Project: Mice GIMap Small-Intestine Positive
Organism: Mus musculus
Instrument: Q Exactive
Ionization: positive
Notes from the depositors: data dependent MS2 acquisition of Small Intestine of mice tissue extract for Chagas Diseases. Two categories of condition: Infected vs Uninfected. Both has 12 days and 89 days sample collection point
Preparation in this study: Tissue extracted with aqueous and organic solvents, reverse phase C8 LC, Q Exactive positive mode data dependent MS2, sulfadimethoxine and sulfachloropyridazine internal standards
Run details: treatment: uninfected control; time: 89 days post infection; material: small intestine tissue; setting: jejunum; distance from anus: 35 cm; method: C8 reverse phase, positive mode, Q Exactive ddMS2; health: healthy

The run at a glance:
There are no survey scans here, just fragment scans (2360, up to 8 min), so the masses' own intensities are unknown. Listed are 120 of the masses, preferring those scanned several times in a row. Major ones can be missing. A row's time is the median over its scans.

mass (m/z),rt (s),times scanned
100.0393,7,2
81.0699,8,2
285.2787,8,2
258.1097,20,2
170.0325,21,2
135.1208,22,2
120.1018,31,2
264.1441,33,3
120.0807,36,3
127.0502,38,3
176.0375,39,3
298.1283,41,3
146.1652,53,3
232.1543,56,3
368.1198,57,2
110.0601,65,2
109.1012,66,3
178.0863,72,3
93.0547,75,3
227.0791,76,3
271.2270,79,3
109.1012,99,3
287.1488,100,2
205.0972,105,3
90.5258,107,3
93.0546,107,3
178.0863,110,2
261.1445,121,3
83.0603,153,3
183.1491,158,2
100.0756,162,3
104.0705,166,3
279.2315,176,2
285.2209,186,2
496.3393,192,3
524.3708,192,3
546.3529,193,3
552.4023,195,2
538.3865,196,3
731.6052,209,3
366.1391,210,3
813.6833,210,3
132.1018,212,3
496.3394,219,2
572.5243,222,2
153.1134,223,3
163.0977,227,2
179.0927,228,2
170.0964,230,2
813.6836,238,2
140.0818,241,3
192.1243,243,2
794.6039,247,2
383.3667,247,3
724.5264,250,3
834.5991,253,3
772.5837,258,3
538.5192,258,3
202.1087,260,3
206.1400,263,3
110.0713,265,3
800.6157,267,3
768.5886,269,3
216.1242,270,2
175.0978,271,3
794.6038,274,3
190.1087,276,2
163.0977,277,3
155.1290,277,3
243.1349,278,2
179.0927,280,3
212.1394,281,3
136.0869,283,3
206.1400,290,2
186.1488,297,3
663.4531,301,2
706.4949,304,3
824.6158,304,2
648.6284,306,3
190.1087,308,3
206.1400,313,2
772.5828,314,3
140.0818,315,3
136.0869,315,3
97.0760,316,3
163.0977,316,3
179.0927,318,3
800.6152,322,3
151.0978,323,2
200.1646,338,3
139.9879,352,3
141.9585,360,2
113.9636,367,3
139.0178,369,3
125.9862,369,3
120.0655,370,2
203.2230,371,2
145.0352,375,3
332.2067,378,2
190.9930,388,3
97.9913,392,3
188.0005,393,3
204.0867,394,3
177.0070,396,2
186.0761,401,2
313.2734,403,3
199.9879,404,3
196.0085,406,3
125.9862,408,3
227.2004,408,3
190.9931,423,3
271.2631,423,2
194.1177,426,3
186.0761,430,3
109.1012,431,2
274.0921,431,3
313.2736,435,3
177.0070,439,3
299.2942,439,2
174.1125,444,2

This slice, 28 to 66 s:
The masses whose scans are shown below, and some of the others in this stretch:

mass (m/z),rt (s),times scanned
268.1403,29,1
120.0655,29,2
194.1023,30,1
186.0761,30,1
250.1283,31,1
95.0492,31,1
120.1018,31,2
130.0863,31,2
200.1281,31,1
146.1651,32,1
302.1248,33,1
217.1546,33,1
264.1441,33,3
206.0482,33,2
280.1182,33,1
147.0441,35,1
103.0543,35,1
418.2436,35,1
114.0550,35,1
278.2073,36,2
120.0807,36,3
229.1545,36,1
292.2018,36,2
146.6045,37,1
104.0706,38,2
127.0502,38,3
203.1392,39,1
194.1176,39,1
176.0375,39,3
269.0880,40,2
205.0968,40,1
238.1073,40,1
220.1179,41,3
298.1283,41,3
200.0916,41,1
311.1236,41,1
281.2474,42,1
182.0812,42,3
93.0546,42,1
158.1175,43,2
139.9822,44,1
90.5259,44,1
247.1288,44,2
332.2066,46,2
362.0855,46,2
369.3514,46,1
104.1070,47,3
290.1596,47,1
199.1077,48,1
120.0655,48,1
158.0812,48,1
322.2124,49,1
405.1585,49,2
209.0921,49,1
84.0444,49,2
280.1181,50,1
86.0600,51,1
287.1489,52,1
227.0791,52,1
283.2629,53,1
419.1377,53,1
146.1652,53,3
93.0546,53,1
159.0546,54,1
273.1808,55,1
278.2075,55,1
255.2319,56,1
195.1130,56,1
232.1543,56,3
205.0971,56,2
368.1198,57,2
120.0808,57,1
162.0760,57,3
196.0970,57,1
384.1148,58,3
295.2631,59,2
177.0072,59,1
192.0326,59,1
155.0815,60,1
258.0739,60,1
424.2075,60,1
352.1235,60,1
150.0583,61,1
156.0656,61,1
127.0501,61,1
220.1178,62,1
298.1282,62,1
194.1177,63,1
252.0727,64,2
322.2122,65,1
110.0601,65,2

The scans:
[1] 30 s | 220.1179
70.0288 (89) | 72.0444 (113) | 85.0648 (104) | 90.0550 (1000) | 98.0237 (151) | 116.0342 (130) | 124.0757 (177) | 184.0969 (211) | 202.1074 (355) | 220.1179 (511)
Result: Level 2: pantothenic acid | C9H17NO5 | [M+H]+ | CC(C)(CO)C(O)C(=O)NCCC(=O)O. Class: Organooxygen compounds.
Peak assignments: 70.0288 = C3H4NO+ | 72.0444 = C3H6NO+ | 85.0648 = C5H9O+ | 90.0550 = C3H8NO2+ | 98.0237 = C4H4NO2+ | 116.0342 = C4H6NO3+ from *C(=O)NCCC(=O)O | 124.0757 = C7H10NO+ | 184.0969 = C9H14NO3+ loss of 2 H2O | 202.1074 = C9H16NO4+ loss of H2O | 220.1179 = C9H18NO5+ (precursor)

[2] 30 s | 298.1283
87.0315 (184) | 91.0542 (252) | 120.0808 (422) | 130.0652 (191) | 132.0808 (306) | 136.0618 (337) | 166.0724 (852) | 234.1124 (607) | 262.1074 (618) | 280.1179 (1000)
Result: C14H20NO6+; most likely C14H19NO6 as [M+H]+. No structure assigned. (p = 0.96). Likely class: Carboxylic acids and derivatives.
Candidates for C14H19NO6 [M+H]+, with the chance of each: O=C(O)C(Cc1ccccc1)NCC(=O)C(O)C(O)CO 0.17 | O=C(O)C(Cc1ccccc1)NCC1(O)OCC(O)C1O 0.14 | other 0.69
Peak assignments: 91.0542 = C7H7+ | 120.0808 = C8H10N+ | 130.0652 = C9H8N+ | 132.0808 = C9H10N+ | 234.1124 = C13H16NO3+ loss of CH2O2 + H2O | 262.1074 = C14H16NO4+ loss of 2 H2O | 280.1179 = C14H18NO5+ loss of H2O

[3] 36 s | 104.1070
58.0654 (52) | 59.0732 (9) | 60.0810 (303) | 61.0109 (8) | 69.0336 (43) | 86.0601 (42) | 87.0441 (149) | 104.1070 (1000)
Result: Tentatively Choline, C[N+](C)(C)CCO or a related isomer (C5H14NO, [M]+). (p = 0.67). Likely class: Organonitrogen compounds.
Candidates for C5H14NO [M]+, with the chance of each: Choline, C[N+](C)(C)CCO 0.46 | other 0.54
Peak assignments: 58.0654 = C3H8N+ loss of C2H6O | 60.0810 = C3H10N+ loss of C2H4O | 104.1070 = C5H14NO+ (precursor)

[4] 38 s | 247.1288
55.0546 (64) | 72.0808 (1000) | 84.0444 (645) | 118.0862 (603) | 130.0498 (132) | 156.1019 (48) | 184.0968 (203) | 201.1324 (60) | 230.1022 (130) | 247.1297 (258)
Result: [M+H]+ of C10H18N2O5, probably gamma-glutamylvaline, CC(C)C(NC(=O)CCC(N)C(=O)O)C(=O)O. (p = 0.71). Likely class: Carboxylic acids and derivatives.
Candidates for C10H18N2O5 [M+H]+, with the chance of each: gamma-glutamylvaline, CC(C)C(NC(=O)CCC(N)C(=O)O)C(=O)O 0.71 | 2-amino-5-[[(1S)-1-carboxybutyl]amino]-5-oxopentanoic acid, CCCC(NC(=O)CCC(N)C(=O)O)C(=O)O 0.04 | other 0.25
Peak assignments: 55.0546 = C4H7+ | 72.0808 = C4H10N+ valine immonium | 84.0444 = C4H6NO+ | 118.0862 = C5H12NO2+ from *NC(C(=O)O)C(C)C | 130.0498 = C5H8NO3+ from *C(=O)CCC(N)C(=O)O | 156.1019 = C8H14NO2+ loss of C2H5NO3 | 184.0968 = C9H14NO3+ loss of CH5NO2 | 230.1022 = C10H16NO5+ loss of NH3 | 247.1297 = C10H19N2O5+ (precursor)

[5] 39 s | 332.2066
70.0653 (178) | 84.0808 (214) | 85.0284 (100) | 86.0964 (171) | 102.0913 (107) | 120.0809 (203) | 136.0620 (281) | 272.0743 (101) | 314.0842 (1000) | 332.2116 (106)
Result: Ion formula probably C16H30NO6+. A better scan would help confirm this.

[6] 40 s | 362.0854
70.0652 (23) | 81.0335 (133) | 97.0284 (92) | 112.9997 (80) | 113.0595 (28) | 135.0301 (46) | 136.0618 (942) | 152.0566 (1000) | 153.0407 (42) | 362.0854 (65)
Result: Ion formula probably C11H17N5O7P+. (p = 0.57). Likely class: Purine nucleotides.
Peak assignments: 81.0335 = C5H5O+ | 97.0284 = C5H5O2+ | 112.9997 = CH6O4P+ | 135.0301 = C5H3N4O+ | 136.0618 = C5H6N5+ | 152.0566 = C5H6N5O+ | 153.0407 = C5H5N4O2+ | 362.0854 = C11H17N5O7P+ (precursor)

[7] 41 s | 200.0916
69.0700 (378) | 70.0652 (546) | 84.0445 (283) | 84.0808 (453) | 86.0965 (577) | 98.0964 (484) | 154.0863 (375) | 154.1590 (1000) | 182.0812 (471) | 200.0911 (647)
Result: The ion is C9H14NO4+. (p = 0.92).
Peak assignments: 69.0700 = C5H9+ | 70.0652 = C4H8N+ | 84.0445 = C4H6NO+ | 84.0808 = C5H10N+ | 86.0965 = C5H12N+ | 98.0964 = C6H12N+ | 154.0863 = C8H12NO2+ loss of CH2O2 | 182.0812 = C9H12NO3+ loss of H2O | 200.0911 = C9H14NO4+ (precursor)

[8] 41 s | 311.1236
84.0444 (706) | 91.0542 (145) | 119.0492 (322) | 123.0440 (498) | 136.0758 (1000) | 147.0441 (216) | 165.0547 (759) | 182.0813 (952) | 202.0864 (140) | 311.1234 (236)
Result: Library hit: Glutamyltyrosine; C14H18N2O6; [M+H]+; NC(CCC(O)=NC(Cc1ccc(O)cc1)C(=O)O)C(=O)O. Class: Organic acids and derivatives > Carboxylic acids and derivatives.
Peak assignments: 84.0444 = C4H6NO+ | 91.0542 = C7H7+ benzyl/tropylium | 119.0492 = C8H7O+ | 123.0440 = C7H7O2+ | 136.0758 = C8H10NO+ tyrosine immonium | 147.0441 = C9H7O2+ | 165.0547 = C9H9O3+ from *C(Cc1ccc(O)cc1)C(=O)O | 182.0813 = C9H12NO3+ | 202.0864 = C12H12NO2+ | 311.1234 = C14H19N2O6+ (precursor)

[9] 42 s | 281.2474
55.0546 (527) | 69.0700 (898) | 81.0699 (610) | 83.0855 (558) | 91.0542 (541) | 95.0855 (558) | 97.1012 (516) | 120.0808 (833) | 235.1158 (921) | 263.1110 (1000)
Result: Fragments with one fitting formula: 97.1012 C7H13+, 95.0855 C7H11+, 83.0855 C6H11+, 81.0699 C6H9+, 69.0700 C5H9+, 55.0546 C4H7+. Formula: undetermined. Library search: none.

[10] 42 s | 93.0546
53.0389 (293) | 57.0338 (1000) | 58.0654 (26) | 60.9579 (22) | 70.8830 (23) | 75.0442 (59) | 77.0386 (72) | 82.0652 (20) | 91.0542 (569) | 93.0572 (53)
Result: [M+H]+ of C3H8O3, probably Glycerol, OCC(O)CO. (p = 0.75). Likely class: Organooxygen compounds.
Candidates for C3H8O3 [M+H]+, with the chance of each: Glycerol, OCC(O)CO 0.75 | other 0.25
Peak assignments: 57.0338 = C3H5O+ loss of 2 H2O | 75.0442 = C3H7O2+ loss of H2O

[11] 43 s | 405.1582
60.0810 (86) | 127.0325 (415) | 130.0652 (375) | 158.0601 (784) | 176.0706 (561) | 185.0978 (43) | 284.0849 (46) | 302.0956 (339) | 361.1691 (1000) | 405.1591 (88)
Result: Mass differences fit CO2 to 361.1691. Fragments with one fitting formula: 130.0652 C9H8N+, 60.0810 C3H10N+. Often a marker: 130.0652 (indole methylene); isomers are possible. Tentative formulas, best first: C19H25N4O4S+, score 0.18. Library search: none.

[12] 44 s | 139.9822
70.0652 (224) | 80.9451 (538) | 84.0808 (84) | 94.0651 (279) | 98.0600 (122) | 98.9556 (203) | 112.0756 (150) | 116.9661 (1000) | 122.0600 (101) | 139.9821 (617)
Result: Likely inorganic or metal-containing ion. (p = 0.80)

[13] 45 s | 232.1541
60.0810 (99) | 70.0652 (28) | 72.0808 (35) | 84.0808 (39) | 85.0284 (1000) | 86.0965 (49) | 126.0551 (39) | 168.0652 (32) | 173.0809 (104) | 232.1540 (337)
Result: CAR 4:0, C11H21NO4, [M+H]+; acylcarnitine by its class-specific fragments.
Peak assignments: 60.0810 = C3H10N+ | 85.0284 = C4H5O2+ | 86.0965 = C5H12N+ | 173.0809 = C8H13O4+ loss of C3H9N | 232.1540 = C11H22NO4+ (precursor)

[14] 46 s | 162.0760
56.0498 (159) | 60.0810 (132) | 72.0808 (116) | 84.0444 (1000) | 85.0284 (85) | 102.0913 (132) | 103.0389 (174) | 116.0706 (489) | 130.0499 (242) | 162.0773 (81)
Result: Level 3: C6H11NO4 | [M+H]+ | Glutamic acid gamma methyl ester or isomer | COC(=O)CCC(N)C(=O)O.
Peak assignments: 56.0498 = C3H6N+ | 84.0444 = C4H6NO+ loss of C2H6O3 | 85.0284 = C4H5O2+ loss of C2H7NO2 | 103.0389 = C4H7O3+ loss of C2H5NO | 116.0706 = C5H10NO2+ loss of CH2O2 | 130.0499 = C5H8NO3+ loss of CH4O | 162.0773 = C6H12NO4+ (precursor)

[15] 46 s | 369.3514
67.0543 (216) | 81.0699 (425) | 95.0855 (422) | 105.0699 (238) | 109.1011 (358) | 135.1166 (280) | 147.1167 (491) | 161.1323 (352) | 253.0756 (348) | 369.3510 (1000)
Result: Level 4: C27H45+.
Peak assignments: 67.0543 = C5H7+ | 81.0699 = C6H9+ | 95.0855 = C7H11+ | 105.0699 = C8H9+ | 109.1011 = C8H13+ | 135.1166 = C10H15+ | 147.1167 = C11H15+ | 161.1323 = C12H17+ | 369.3510 = C27H45+ (precursor)

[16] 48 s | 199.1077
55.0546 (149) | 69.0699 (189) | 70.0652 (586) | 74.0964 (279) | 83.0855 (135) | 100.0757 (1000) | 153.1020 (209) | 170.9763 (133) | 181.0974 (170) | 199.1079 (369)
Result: The ion is C9H15N2O3+. (p = 0.99).
Peak assignments: 55.0546 = C4H7+ | 69.0699 = C5H9+ | 70.0652 = C4H8N+ | 74.0964 = C4H12N+ | 83.0855 = C6H11+ | 100.0757 = C5H10NO+ loss of C4H5NO2 | 153.1020 = C8H13N2O+ loss of CH2O2 | 181.0974 = C9H13N2O2+ loss of H2O | 199.1079 = C9H15N2O3+ (precursor)

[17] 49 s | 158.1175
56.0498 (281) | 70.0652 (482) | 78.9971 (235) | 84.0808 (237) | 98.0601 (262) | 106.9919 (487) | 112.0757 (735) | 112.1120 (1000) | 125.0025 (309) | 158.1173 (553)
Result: The ion is C8H16NO2+. (p = 0.96).
Peak assignments: 56.0498 = C3H6N+ | 70.0652 = C4H8N+ loss of C4H8O2 | 84.0808 = C5H10N+ loss of C3H6O2 | 98.0601 = C5H8NO+ loss of C3H8O | 112.0757 = C6H10NO+ loss of C2H6O | 112.1120 = C7H14N+ loss of CH2O2 | 158.1173 = C8H16NO2+ (precursor)

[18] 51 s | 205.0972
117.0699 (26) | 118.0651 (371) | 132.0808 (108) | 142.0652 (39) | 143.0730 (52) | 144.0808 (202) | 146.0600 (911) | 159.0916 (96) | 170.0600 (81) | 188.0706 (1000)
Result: Putatively Tryptophan (C11H12N2O2, [M+H]+): NC(Cc1c[nH]c2ccccc12)C(=O)O. (Organoheterocyclic compounds / Indoles and derivatives).
Peak assignments: 117.0699 = C9H9+ loss of C2H4N2O2 | 118.0651 = C8H8N+ from *c1c[nH]c2ccccc12 | 132.0808 = C9H10N+ from *Cc1c[nH]c2ccccc12 | 142.0652 = C10H8N+ loss of CH5NO2 | 144.0808 = C10H10N+ loss of CH3NO2 | 146.0600 = C9H8NO+ loss of C2H5NO | 159.0916 = C10H11N2+ tryptophan immonium | 170.0600 = C11H8NO+ loss of H2O + NH3 | 188.0706 = C11H10NO2+ loss of NH3

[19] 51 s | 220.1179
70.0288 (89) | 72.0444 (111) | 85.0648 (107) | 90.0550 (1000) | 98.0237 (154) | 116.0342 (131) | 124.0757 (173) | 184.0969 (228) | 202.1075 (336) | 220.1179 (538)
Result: [M+H]+ of pantothenic acid (C9H17NO5); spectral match. N(CCC(=O)O)C(=O)C(O)C(C)(C)CO. (Organic oxygen compounds > Organooxygen compounds).
Peak assignments: 70.0288 = C3H4NO+ | 72.0444 = C3H6NO+ | 85.0648 = C5H9O+ | 90.0550 = C3H8NO2+ | 98.0237 = C4H4NO2+ | 116.0342 = C4H6NO3+ from *C(=O)NCCC(=O)O | 124.0757 = C7H10NO+ | 184.0969 = C9H14NO3+ loss of 2 H2O | 202.1075 = C9H16NO4+ loss of H2O | 220.1179 = C9H18NO5+ (precursor)

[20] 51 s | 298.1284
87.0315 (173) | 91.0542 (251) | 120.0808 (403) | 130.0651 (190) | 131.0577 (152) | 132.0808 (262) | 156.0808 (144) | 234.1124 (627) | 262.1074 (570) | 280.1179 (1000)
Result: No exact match. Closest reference: a known compound, O=CC(NC(Cc1ccccc1)C(=O)O)C(O)C(O)C(O)CO ([M+H]+ 328.1391), shifted by -30.0106 (-CH2O). Ion C14H20NO6+, neutral C14H19NO6. The link is tentative.
Peak assignments: 91.0542 = C7H7+ | 120.0808 = C8H10N+ | 130.0651 = C9H8N+ | 132.0808 = C9H10N+ | 156.0808 = C11H10N+ | 234.1124 = C13H16NO3+ loss of CH2O2 + H2O | 262.1074 = C14H16NO4+ loss of 2 H2O | 280.1179 = C14H18NO5+ loss of H2O

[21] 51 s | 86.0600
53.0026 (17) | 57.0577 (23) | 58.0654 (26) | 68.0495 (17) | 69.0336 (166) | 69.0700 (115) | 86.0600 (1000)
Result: C4H8NO+; most likely C4H7NO as [M+H]+. No structure assigned. (p = 0.95).
Candidates, with the chance of each: 2-Pyrrolidinone, OC1=NCCC1 as [M+H]+ 0.06 | gamma-Aminobutyric acid, NCCCC(=O)O as [M+H-H2O]+ 0.04 | other 0.90
Peak assignments: 58.0654 = C3H8N+ loss of CO | 68.0495 = C4H6N+ loss of H2O | 69.0336 = C4H5O+ loss of NH3 | 86.0600 = C4H8NO+ (precursor)

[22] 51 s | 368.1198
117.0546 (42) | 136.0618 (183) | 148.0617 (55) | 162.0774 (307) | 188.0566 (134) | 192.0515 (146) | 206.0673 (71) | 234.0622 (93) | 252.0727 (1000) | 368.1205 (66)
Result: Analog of S-N6-succinyladenosine (O=C(O)CC(Nc1ncnc2c1ncn2C1OC(CO)C(O)C1O)C(=O)O); mass difference -15.9949, -O. Likely C14H17N5O7, observed as [M+H]+. The formula is firmer than the structure.
Peak assignments: 136.0618 = C5H6N5+ | 148.0617 = C6H6N5+ | 162.0774 = C7H8N5+ | 188.0566 = C8H6N5O+ | 192.0515 = C7H6N5O2+ | 206.0673 = C8H8N5O2+ | 234.0622 = C9H8N5O3+ | 252.0727 = C9H10N5O4+ | 368.1205 = C14H18N5O7+ (precursor)

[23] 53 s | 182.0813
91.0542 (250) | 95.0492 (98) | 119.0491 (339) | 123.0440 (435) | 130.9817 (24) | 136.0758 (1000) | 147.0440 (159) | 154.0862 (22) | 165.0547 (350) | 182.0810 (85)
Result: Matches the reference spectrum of Tyrosine. Formula C9H11NO3, ion [M+H]+, structure NC(Cc1ccc(O)cc1)C(=O)O. Class: Organic acids and derivatives > Carboxylic acids and derivatives.
Peak assignments: 91.0542 = C7H7+ loss of C2H5NO3 | 95.0492 = C6H7O+ loss of C3H5NO2 | 119.0491 = C8H7O+ loss of CH5NO2 | 123.0440 = C7H7O2+ loss of C2H5NO | 136.0758 = C8H10NO+ loss of CH2O2 | 147.0440 = C9H7O2+ loss of H2O + NH3 | 165.0547 = C9H9O3+ loss of NH3 | 182.0810 = C9H12NO3+ (precursor)

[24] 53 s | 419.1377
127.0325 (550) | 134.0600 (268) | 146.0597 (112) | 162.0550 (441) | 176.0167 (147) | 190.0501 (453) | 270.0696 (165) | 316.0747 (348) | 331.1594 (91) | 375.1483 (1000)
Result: Mass differences fit CO2 to 375.1483. Tentative formulas, best first: C19H23N4O5S+, score 0.56. If right, neutral C19H22N4O5S, [M+H]+. If C19H23N4O5S+: assigned ions: 375.1483 C18H23N4O3S+, 331.1594 C17H23N4OS+, 316.0747 C15H14N3O3S+, 270.0696 C14H12N3OS+, 190.0501 C10H8NO3+, 176.0167 C9H6NOS+, 162.0550 C9H8NO2+, 146.0597 C9H8NO+, 134.0600 C8H8NO+, 127.0325 C5H7N2S+. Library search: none.

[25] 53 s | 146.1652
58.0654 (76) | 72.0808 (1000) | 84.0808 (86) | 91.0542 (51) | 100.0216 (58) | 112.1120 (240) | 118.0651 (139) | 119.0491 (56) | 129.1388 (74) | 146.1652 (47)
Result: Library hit: spermidine; C7H19N3; [M+H]+; C(N)CCNCCCCN. Compound class: Organic nitrogen compounds / Organonitrogen compounds.
Peak assignments: 58.0654 = C3H8N+ loss of C4H12N2 | 72.0808 = C4H10N+ from *CCCCN | 129.1388 = C7H17N2+ loss of NH3 | 146.1652 = C7H20N3+ (precursor)

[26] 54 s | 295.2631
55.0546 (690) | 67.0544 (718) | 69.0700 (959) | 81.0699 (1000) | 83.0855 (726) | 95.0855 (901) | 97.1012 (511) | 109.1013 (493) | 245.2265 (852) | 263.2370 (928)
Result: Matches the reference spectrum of FA 18:1;O methyl ester: C19H36O3, ion [M+H-H2O]+. Belongs to fatty acid ester.
Peak assignments: 55.0546 = C4H7+ | 67.0544 = C5H7+ | 69.0700 = C5H9+ | 81.0699 = C6H9+ | 83.0855 = C6H11+ | 95.0855 = C7H11+ | 97.1012 = C7H13+ | 109.1013 = C8H13+ | 245.2265 = C18H29+ | 263.2370 = C18H31O+ loss of CH4O

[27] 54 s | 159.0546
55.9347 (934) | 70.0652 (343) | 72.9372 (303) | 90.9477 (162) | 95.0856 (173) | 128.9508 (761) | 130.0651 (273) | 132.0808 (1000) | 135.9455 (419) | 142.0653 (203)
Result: Formula: undetermined. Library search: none.

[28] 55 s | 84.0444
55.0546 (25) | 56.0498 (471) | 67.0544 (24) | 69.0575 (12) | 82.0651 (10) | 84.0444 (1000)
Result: The ion is C4H6NO+. Possibly formed in the source. (p = 0.99).
Peak assignments: 56.0498 = C3H6N+ loss of CO | 84.0444 = C4H6NO+ (precursor)

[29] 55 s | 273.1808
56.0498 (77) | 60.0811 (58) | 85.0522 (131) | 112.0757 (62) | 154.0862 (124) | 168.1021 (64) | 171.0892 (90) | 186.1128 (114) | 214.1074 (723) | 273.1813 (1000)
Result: C13H25N2O4+; most likely C13H24N2O4 as [M+H]+. No structure assigned. (p = 0.77).
Peak assignments: 56.0498 = C3H6N+ | 60.0811 = C3H10N+ | 112.0757 = C6H10NO+ | 154.0862 = C8H12NO2+ | 168.1021 = C9H14NO2+ | 186.1128 = C9H16NO3+ loss of C4H9NO | 214.1074 = C10H16NO4+ loss of C3H9N | 273.1813 = C13H25N2O4+ (precursor)

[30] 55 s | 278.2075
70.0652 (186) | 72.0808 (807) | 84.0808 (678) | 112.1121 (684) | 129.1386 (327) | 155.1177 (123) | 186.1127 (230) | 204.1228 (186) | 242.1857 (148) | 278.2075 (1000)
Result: C12H28N3O4+; most likely C12H27N3O4 as [M+H]+. No structure assigned. (p = 0.94).
Peak assignments: 70.0652 = C4H8N+ | 72.0808 = C4H10N+ | 84.0808 = C5H10N+ | 112.1121 = C7H14N+ | 129.1386 = C7H17N2+ | 186.1127 = C9H16NO3+ | 204.1228 = C9H18NO4+ loss of C3H10N2 | 242.1857 = C12H24N3O2+ loss of 2 H2O | 278.2075 = C12H28N3O4+ (precursor)

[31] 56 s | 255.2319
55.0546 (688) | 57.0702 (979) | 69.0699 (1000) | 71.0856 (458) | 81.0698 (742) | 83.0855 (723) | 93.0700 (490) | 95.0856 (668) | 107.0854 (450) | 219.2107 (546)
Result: 16-hydroxypalmitic acid, C16H32O3, [M+H-H2O]+, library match (level 2). SMILES O=C(O)CCCCCCCCCCCCCCCO Shorthand FA 16:0;O. Chain, branch and double-bond positions are not determined. Class: Fatty Acyls.
Peak assignments: 55.0546 = C4H7+ | 57.0702 = C4H9+ | 69.0699 = C5H9+ | 71.0856 = C5H11+ | 81.0698 = C6H9+ | 83.0855 = C6H11+ | 93.0700 = C7H9+ | 95.0856 = C7H11+ | 107.0854 = C8H11+ | 219.2107 = C16H27+ loss of 2 H2O

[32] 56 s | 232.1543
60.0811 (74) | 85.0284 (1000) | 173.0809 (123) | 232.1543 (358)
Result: [M+H]+ of CAR 4:0, C11H21NO4 (rule-based lipid annotation).
Peak assignments: 60.0811 = C3H10N+ | 85.0284 = C4H5O2+ | 173.0809 = C8H13O4+ loss of C3H9N | 232.1543 = C11H22NO4+ (precursor)

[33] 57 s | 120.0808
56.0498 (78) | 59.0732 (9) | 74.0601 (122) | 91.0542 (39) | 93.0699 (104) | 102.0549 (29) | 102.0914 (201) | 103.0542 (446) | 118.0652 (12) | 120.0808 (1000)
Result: The ion is C8H10N+. (p = 1.00).
Peak assignments: 56.0498 = C3H6N+ loss of C5H4 | 91.0542 = C7H7+ loss of CH3N | 93.0699 = C7H9+ loss of HCN | 103.0542 = C8H7+ loss of NH3 | 120.0808 = C8H10N+ (precursor)

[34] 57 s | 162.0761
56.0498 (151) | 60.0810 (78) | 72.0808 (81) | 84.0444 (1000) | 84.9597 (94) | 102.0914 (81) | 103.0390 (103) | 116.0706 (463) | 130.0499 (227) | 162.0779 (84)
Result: Formula C6H11NO4, ion [M+H]+. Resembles Glutamic acid gamma methyl ester (COC(=O)CCC(N)C(=O)O) but not peak for peak; possibly an isomer.
Peak assignments: 56.0498 = C3H6N+ | 84.0444 = C4H6NO+ loss of C2H6O3 | 103.0390 = C4H7O3+ loss of C2H5NO | 116.0706 = C5H10NO2+ loss of CH2O2 | 130.0499 = C5H8NO3+ loss of CH4O | 162.0779 = C6H12NO4+ (precursor)

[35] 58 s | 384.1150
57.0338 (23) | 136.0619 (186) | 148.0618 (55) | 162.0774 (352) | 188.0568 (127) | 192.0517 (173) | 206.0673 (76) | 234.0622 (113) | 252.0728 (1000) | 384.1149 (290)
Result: Neutral formula C14H17N5O8 ([M+H]+); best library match S-N6-succinyladenosine, SMILES O=C(O)CC(Nc1ncnc2c1ncn2C1OC(CO)C(O)C1O)C(=O)O. (Nucleosides, nucleotides, and analogues > Purine nucleosides).
Peak assignments: 136.0619 = C5H6N5+ protonated adenine | 148.0618 = C6H6N5+ | 162.0774 = C7H8N5+ | 188.0568 = C8H6N5O+ | 192.0517 = C7H6N5O2+ | 206.0673 = C8H8N5O2+ | 234.0622 = C9H8N5O3+ | 252.0728 = C9H10N5O4+ from *n1cnc2c(NC(CC(=O)O)C(=O)O)ncnc21 | 384.1149 = C14H18N5O8+ (precursor)

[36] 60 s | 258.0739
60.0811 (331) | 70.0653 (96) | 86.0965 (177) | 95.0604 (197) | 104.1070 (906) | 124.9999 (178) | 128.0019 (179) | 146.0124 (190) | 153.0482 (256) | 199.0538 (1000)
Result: Ion formula probably C12H13NNaO4+. Another ion of the same compound would help confirm this. Some main peaks are unassigned, so the spectrum may be mixed.

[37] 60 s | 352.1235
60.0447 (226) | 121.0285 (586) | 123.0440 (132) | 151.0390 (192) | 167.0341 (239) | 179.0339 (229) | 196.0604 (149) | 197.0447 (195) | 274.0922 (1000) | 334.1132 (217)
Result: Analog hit: Aceneuramic acid | CC(=O)NC(C(O)CC(=O)C(=O)O)C(O)C(O)C(O)CO | [M+H]+ | delta +42.0106 | +C2H2O. Ion C13H22NO10+, neutral C13H21NO10. Most simply an acetyl group added, position undetermined.
Peak assignments: 60.0447 = C2H6NO+ | 121.0285 = C7H5O2+ | 123.0440 = C7H7O2+ | 151.0390 = C8H7O3+ | 167.0341 = C8H7O4+ | 179.0339 = C9H7O4+ | 274.0922 = C11H16NO7+ loss of C2H6O3 | 334.1132 = C13H20NO9+ loss of H2O

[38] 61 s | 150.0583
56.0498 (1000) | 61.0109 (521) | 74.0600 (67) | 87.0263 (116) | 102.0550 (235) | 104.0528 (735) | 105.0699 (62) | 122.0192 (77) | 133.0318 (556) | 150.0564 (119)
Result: [M+H]+ of Methionine (C5H11NO2S); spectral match. CSCCC(N)C(=O)O. Compound class: Carboxylic acids and derivatives.
Peak assignments: 56.0498 = C3H6N+ loss of C2H6O2S | 61.0109 = C2H5S+ loss of C3H7NO2 | 74.0600 = C3H8NO+ loss of C2H4OS | 87.0263 = C4H7S+ loss of CH5NO2 | 102.0550 = C4H8NO2+ loss of CH4S | 104.0528 = C4H10NS+ loss of CH2O2 | 133.0318 = C5H9O2S+ loss of NH3

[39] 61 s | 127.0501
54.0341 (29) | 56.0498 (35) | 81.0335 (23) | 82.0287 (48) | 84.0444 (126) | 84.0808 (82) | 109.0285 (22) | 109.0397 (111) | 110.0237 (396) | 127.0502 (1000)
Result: [M+H]+ of Thymine (C5H6N2O2); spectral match. Cc1cnc(O)nc1O. Compound class: Diazines.
Peak assignments: 54.0341 = C3H4N+ loss of C2H3NO2 | 56.0498 = C3H6N+ loss of C2HNO2 | 82.0287 = C4H4NO+ loss of CH3NO | 84.0444 = C4H6NO+ loss of HNCO | 109.0397 = C5H5N2O+ loss of H2O | 110.0237 = C5H4NO2+ loss of NH3 | 127.0502 = C5H7N2O2+ (precursor)

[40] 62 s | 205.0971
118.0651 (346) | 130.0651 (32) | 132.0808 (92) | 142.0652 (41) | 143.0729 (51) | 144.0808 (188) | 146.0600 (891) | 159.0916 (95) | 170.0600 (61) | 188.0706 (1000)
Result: [M+H]+ of Tryptophan (C11H12N2O2); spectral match. NC(Cc1c[nH]c2ccccc12)C(=O)O. (Organoheterocyclic compounds > Indoles and derivatives).
Peak assignments: 118.0651 = C8H8N+ from *c1c[nH]c2ccccc12 | 130.0651 = C9H8N+ indolylmethyl (quinolinium) | 132.0808 = C9H10N+ from *Cc1c[nH]c2ccccc12 | 142.0652 = C10H8N+ loss of CH5NO2 | 144.0808 = C10H10N+ loss of CH3NO2 | 146.0600 = C9H8NO+ loss of C2H5NO | 159.0916 = C10H11N2+ tryptophan immonium | 170.0600 = C11H8NO+ loss of H2O + NH3 | 188.0706 = C11H10NO2+ loss of NH3

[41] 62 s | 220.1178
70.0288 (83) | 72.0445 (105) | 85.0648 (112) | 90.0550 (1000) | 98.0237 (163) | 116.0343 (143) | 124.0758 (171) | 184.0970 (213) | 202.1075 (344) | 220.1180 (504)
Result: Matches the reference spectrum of pantothenic acid. Formula C9H17NO5, ion [M+H]+, structure CC(C)(CO)C(O)C(=O)NCCC(=O)O. (Organooxygen compounds).
Peak assignments: 70.0288 = C3H4NO+ | 72.0445 = C3H6NO+ | 85.0648 = C5H9O+ | 90.0550 = C3H8NO2+ | 98.0237 = C4H4NO2+ | 116.0343 = C4H6NO3+ from *C(=O)NCCC(=O)O | 124.0758 = C7H10NO+ | 184.0970 = C9H14NO3+ loss of 2 H2O | 202.1075 = C9H16NO4+ loss of H2O | 220.1180 = C9H18NO5+ (precursor)

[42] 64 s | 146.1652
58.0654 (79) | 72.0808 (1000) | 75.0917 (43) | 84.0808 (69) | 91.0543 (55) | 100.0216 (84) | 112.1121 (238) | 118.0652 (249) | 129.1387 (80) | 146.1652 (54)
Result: Best structure, with high confidence: spermidine, NCCCCNCCCN (C7H19N3, [M+H]+). (p = 0.98). Likely class: Organonitrogen compounds.
Candidates for C7H19N3 [M+H]+, with the chance of each: spermidine, NCCCCNCCCN 0.98 | other 0.02
Peak assignments: 58.0654 = C3H8N+ loss of C4H12N2 | 72.0808 = C4H10N+ from *CCCCN | 75.0917 = C3H11N2+ loss of C4H9N | 129.1387 = C7H17N2+ loss of NH3 | 146.1652 = C7H20N3+ (precursor)

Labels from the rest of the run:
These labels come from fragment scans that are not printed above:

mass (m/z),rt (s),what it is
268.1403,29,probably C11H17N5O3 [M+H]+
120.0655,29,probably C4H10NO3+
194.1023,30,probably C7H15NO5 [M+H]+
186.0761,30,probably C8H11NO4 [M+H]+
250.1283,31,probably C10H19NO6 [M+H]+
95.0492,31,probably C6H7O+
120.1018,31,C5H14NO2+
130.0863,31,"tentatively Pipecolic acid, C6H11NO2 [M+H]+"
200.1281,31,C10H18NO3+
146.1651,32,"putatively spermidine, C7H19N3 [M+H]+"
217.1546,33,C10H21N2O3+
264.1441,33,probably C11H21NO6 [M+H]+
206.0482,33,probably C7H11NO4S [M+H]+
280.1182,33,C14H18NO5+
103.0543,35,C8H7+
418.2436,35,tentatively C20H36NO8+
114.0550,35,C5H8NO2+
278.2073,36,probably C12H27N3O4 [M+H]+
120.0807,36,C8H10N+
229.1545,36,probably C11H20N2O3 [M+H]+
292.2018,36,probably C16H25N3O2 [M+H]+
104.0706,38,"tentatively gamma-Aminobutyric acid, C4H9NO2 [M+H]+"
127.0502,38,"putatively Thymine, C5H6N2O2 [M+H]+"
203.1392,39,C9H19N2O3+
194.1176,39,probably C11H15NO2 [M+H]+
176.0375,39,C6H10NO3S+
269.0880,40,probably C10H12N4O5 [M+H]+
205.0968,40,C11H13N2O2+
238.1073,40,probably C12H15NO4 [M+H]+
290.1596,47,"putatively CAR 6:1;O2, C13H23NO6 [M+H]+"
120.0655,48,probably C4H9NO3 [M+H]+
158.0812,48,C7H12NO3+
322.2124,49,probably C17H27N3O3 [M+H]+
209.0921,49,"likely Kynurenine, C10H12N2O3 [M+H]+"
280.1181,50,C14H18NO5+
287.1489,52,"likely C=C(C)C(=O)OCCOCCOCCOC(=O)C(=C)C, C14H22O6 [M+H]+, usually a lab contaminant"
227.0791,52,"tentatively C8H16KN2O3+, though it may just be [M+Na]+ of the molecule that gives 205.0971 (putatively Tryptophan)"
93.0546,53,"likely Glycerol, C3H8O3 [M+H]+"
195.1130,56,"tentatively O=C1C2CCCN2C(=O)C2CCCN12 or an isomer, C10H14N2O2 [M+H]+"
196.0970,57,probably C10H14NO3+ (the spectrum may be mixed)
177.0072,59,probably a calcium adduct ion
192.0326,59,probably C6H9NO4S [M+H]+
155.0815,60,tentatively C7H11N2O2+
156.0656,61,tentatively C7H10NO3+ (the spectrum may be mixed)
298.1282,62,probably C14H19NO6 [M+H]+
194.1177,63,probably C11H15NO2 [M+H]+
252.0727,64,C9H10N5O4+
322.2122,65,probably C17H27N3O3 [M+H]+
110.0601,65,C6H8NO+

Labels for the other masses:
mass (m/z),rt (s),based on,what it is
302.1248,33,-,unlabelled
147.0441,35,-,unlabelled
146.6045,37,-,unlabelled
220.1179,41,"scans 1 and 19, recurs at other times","putatively pantothenic acid, C9H17NO5 [M+H]+ (perhaps background, or a peak's tail)"
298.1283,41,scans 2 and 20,probably C14H19NO6 [M+H]+
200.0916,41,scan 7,C9H14NO4+
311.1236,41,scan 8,"putatively Glutamyltyrosine, C14H18N2O6 [M+H]+"
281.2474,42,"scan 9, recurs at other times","unlabelled (perhaps background, or a peak's tail)"
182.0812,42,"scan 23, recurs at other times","putatively Tyrosine, C9H11NO3 [M+H]+ (perhaps background, or a peak's tail)"
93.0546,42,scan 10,"likely Glycerol, C3H8O3 [M+H]+"
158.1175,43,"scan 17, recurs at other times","C8H16NO2+ (perhaps background, or a peak's tail)"
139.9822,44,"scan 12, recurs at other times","probably an inorganic or metal-containing ion (perhaps background, or a peak's tail)"
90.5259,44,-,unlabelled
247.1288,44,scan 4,"likely gamma-glutamylvaline, C10H18N2O5 [M+H]+"
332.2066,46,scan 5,tentatively C16H30NO6+
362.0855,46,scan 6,tentatively C11H17N5O7P+
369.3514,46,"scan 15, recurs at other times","C27H45+ (perhaps background, or a peak's tail)"
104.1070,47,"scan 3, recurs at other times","tentatively Choline or an isomer, C5H14NO [M]+ (perhaps background, or a peak's tail)"
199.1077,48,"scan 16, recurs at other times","C9H15N2O3+ (perhaps background, or a peak's tail)"
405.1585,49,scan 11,unlabelled
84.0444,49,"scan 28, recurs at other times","C4H6NO+ (perhaps background, or a peak's tail)"
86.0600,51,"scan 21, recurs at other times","probably C4H7NO [M+H]+ (perhaps background, or a peak's tail)"
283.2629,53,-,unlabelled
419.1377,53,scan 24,unlabelled
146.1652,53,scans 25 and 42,"putatively spermidine, C7H19N3 [M+H]+"
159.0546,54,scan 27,unlabelled
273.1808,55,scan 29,probably C13H24N2O4 [M+H]+
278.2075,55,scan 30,probably C12H27N3O4 [M+H]+
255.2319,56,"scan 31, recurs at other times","putatively 16-hydroxypalmitic acid or an isomer, C16H32O3 [M+H-H2O]+ (perhaps background, or a peak's tail)"
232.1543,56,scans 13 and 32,"CAR 4:0, C11H21NO4 [M+H]+"
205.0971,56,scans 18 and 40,"putatively Tryptophan, C11H12N2O2 [M+H]+"
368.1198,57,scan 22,probably C14H17N5O7 [M+H]+
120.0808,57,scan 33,C8H10N+
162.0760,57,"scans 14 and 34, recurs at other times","tentatively Glutamic acid gamma methyl ester or an isomer, C6H11NO4 [M+H]+ (perhaps background, or a peak's tail)"
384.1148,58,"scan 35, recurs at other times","putatively S-N6-succinyladenosine, C14H17N5O8 [M+H]+ (perhaps background, or a peak's tail)"
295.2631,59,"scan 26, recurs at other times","putatively FA 18:1;O methyl ester, C19H36O3 [M+H-H2O]+ (perhaps background, or a peak's tail)"
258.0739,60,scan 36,tentatively C12H13NNaO4+ (the spectrum may be mixed)
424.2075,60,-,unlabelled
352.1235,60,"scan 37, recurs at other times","probably C13H21NO10 [M+H]+ (perhaps background, or a peak's tail)"
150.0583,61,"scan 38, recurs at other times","putatively Methionine, C5H11NO2S [M+H]+ (perhaps background, or a peak's tail)"
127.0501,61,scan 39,"putatively Thymine, C5H6N2O2 [M+H]+"
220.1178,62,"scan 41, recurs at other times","putatively pantothenic acid, C9H17NO5 [M+H]+ (perhaps background, or a peak's tail)"